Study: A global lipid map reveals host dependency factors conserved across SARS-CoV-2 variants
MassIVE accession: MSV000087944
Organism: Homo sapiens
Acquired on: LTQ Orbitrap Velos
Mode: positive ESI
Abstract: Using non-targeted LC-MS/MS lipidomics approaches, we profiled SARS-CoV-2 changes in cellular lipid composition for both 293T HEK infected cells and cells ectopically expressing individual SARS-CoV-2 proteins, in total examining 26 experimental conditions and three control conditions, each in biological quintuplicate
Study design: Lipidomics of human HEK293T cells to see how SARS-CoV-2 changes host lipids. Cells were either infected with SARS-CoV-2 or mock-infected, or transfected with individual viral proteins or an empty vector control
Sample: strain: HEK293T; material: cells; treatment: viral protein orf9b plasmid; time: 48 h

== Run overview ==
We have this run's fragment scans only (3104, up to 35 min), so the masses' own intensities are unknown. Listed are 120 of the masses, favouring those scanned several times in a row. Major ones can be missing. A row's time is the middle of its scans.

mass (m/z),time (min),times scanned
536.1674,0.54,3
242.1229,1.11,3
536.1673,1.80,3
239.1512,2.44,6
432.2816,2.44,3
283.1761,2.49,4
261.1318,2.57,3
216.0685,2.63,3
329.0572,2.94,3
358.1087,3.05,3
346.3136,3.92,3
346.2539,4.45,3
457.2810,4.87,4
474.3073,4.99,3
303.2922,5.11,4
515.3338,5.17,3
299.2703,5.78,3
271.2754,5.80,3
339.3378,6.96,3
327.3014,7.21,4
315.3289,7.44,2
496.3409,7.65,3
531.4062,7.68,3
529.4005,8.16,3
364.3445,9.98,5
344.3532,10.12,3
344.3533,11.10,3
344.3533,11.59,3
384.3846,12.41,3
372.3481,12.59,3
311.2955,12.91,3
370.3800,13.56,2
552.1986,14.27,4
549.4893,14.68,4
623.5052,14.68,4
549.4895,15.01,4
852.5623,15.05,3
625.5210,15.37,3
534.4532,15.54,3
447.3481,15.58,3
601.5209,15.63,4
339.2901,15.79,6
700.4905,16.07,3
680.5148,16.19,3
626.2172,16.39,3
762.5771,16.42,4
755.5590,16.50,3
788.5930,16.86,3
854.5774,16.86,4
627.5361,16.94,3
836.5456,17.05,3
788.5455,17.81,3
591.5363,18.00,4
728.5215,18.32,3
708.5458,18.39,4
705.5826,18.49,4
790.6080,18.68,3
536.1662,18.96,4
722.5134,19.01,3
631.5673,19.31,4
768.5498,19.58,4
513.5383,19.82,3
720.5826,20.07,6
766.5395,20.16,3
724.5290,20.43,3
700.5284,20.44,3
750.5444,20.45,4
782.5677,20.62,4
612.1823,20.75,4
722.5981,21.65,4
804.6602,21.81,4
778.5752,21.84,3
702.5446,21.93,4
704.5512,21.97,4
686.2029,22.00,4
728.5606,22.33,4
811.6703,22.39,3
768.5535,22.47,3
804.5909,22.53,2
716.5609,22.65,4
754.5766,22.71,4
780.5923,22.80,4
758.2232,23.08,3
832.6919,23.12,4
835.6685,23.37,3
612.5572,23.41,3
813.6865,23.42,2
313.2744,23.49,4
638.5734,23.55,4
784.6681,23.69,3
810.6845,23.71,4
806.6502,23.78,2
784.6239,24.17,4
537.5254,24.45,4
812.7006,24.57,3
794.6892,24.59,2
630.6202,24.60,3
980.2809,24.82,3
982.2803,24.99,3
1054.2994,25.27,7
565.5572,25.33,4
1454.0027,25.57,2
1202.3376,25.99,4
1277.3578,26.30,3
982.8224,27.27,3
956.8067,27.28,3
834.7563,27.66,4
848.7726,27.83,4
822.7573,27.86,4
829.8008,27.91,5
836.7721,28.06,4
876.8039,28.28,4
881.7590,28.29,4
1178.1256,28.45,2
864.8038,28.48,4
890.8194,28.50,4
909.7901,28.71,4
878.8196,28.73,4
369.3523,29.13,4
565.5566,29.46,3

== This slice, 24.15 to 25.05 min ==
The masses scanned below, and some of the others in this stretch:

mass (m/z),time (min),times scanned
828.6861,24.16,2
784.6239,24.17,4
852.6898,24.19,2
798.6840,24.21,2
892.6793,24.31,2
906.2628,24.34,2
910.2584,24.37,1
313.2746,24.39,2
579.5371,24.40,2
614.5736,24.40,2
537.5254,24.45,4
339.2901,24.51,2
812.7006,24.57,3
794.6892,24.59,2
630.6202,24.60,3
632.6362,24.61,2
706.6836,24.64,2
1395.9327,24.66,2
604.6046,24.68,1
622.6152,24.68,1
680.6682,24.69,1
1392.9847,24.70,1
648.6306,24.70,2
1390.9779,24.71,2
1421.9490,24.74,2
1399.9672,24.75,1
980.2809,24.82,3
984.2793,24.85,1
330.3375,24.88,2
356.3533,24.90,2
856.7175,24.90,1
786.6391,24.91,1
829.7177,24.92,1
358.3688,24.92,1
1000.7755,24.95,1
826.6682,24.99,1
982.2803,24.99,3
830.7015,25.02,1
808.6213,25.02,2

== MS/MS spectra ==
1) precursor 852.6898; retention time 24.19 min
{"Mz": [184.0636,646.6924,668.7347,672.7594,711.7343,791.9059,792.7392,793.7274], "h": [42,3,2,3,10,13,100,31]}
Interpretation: Ion formula probably C50H95NO7P+. This scan alone may not settle the call.

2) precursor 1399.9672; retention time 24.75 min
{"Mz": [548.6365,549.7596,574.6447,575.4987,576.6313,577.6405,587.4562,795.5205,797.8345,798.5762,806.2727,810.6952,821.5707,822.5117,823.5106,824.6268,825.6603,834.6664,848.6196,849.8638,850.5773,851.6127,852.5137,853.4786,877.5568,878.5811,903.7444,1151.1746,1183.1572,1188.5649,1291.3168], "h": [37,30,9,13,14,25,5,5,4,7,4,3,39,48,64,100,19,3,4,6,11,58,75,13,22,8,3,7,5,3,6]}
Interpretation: Ion formula probably C77H141O17P2+. This ion alone may not settle the call. Much of the strong signal is not assigned to this ion.

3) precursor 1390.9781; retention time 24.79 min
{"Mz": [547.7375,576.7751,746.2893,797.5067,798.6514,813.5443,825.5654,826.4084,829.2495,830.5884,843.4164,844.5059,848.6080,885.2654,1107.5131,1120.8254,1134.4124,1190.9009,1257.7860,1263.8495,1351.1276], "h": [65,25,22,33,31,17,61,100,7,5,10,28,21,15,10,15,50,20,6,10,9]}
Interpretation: Ion formula probably C75H142NO17P2+. Much of the strong signal is not assigned to this ion.

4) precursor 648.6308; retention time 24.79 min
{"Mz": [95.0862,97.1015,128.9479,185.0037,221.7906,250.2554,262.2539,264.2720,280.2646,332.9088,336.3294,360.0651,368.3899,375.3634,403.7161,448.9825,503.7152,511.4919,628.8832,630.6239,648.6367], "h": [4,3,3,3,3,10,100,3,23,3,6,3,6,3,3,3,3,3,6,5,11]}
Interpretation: C42H82NO3+; most likely C42H81NO3 as [M+H]+. No structure assigned. This scan alone may not settle the call.

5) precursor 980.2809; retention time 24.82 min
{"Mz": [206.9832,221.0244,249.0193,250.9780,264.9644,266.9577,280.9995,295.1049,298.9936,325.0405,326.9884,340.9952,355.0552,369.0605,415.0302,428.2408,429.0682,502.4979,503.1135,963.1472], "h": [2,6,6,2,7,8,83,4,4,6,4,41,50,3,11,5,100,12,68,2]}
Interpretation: Reads as siloxane background ion. This scan alone may not settle the call.

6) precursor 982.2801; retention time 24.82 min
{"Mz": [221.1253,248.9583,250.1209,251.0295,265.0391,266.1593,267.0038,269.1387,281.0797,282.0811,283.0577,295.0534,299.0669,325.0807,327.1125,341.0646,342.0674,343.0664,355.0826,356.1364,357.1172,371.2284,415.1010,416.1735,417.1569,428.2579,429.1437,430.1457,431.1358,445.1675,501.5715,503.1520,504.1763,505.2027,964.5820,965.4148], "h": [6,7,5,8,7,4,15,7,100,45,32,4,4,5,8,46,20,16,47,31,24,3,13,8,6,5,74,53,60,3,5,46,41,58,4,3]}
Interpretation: Reads as siloxane background ion. This scan alone may not settle the call.

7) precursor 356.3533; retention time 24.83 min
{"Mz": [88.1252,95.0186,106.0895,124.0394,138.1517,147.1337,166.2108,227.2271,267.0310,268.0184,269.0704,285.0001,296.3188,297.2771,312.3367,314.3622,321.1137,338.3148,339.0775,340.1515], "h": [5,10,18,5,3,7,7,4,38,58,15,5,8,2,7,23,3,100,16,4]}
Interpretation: Ion formula probably C22H46NO2+. Much of the strong signal is not assigned to this ion.

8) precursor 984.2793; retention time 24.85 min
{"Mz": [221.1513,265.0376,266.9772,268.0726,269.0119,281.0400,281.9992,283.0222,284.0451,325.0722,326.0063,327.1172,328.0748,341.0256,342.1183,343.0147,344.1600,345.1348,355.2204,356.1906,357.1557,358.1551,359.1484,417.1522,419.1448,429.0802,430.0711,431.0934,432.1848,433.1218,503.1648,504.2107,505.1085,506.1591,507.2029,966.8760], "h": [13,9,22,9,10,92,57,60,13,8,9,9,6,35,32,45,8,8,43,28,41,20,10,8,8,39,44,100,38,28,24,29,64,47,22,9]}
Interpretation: Reads as siloxane background ion. This scan alone may not settle the call.

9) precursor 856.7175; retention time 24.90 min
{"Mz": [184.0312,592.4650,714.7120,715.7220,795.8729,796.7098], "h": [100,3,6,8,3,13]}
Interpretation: Ion formula probably C50H99NO7P+. This scan alone may not settle the call.

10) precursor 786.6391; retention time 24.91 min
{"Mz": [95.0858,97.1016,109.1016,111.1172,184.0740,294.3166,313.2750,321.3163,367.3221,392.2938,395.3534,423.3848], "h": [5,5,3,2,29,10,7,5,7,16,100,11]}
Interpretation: Assigned product ions: 395.3534 C25H47O3+, 392.2938 C20H43NO4P+, 184.0740 C5H15NO4P+. A weak lead: PE O-40:2, C45H88NO7P, [M+H]+.

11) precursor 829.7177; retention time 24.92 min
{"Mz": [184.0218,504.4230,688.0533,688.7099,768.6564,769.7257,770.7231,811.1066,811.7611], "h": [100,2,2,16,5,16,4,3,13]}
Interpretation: Ion formula probably C48H98N2O6P+. This scan alone may not settle the call. Much of the strong signal is not assigned to this ion.

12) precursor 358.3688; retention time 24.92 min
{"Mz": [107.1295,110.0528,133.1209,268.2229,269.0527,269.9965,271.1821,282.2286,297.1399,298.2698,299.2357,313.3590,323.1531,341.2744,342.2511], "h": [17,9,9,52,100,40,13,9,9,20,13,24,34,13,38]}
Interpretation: Ion formula probably C22H48NO2+.

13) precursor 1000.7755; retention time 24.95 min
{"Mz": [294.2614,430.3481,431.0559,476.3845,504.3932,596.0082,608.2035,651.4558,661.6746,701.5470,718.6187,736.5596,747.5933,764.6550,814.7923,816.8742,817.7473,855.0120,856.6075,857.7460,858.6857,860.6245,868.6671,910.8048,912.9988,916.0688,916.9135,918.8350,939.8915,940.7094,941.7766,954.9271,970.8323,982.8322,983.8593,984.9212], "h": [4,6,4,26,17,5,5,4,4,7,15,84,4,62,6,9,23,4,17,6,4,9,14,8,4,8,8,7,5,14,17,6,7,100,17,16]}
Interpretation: Ion formula probably C60H107NO8P+. This scan alone may not settle the call.

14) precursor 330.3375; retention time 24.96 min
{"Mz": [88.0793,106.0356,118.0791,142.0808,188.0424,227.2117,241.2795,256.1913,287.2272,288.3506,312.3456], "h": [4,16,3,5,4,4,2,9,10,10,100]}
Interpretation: Ion formula probably C20H44NO2+. Much of the strong signal is not assigned to this ion.

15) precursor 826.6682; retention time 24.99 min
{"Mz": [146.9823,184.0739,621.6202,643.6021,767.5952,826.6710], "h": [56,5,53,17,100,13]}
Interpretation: Neutral losses: C3H9N to 767.5952. Fragments: 767.5952 C43H85NaO7P+, 643.6021 C41H80NaO3+, 621.6202 C41H81O3+, 146.9823 C2H5NaO4P+. C46H94NNaO7P+; most likely C46H94NO7P as [M+Na]+. No structure assigned. Class: Glycerophospholipids.

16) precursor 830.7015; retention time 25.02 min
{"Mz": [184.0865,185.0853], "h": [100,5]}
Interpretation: Ion formula probably C48H97NO7P+.

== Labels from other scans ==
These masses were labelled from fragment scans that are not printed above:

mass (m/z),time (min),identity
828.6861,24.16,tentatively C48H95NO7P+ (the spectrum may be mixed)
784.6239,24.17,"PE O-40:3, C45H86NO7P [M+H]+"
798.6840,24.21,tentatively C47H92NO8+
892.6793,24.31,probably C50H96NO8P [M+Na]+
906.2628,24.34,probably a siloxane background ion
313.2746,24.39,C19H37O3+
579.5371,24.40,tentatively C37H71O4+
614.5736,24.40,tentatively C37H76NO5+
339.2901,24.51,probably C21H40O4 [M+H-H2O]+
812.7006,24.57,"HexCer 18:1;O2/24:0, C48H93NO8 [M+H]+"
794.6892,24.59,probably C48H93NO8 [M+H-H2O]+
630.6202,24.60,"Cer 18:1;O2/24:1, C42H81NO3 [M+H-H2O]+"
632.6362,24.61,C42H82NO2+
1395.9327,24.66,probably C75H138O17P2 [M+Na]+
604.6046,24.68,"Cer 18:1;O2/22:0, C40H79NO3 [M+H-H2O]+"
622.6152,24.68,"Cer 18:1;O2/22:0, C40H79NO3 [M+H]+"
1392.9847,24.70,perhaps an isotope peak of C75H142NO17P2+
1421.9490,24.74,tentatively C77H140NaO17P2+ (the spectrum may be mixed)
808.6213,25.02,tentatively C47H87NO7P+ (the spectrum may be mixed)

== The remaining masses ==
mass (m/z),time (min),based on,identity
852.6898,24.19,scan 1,tentatively C50H95NO7P+
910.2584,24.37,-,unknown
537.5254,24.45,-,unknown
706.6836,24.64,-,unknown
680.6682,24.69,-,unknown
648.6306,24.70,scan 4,probably C42H81NO3 [M+H]+
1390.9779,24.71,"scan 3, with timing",probably [M+NH4]+ of the molecule that gives 1395.9327 (C75H138O17P2)
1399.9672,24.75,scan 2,tentatively C77H141O17P2+ (the spectrum may be mixed)
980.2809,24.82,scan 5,probably a siloxane background ion
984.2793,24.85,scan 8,probably a siloxane background ion
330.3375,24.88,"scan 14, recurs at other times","tentatively C20H44NO2+ (the spectrum may be mixed) (perhaps background, or a peak's tail)"
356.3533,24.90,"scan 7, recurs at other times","tentatively C22H46NO2+ (the spectrum may be mixed) (perhaps background, or a peak's tail)"
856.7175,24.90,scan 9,tentatively C50H99NO7P+
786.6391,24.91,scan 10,"tentatively PE O-40:2, C45H88NO7P [M+H]+"
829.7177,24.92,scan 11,tentatively C48H98N2O6P+ (the spectrum may be mixed)
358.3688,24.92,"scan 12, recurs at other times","tentatively C22H48NO2+ (perhaps background, or a peak's tail)"
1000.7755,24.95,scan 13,tentatively C60H107NO8P+
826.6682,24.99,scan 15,probably C46H94NO7P [M+Na]+
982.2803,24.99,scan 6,probably a siloxane background ion
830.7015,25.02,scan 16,tentatively C48H97NO7P+

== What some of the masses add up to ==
- At 24.66 min, 2 masses probably come from one molecule, C75H138O17P2: 1395.9327 [M+Na]+ and 1390.9779 [M+NH4]+.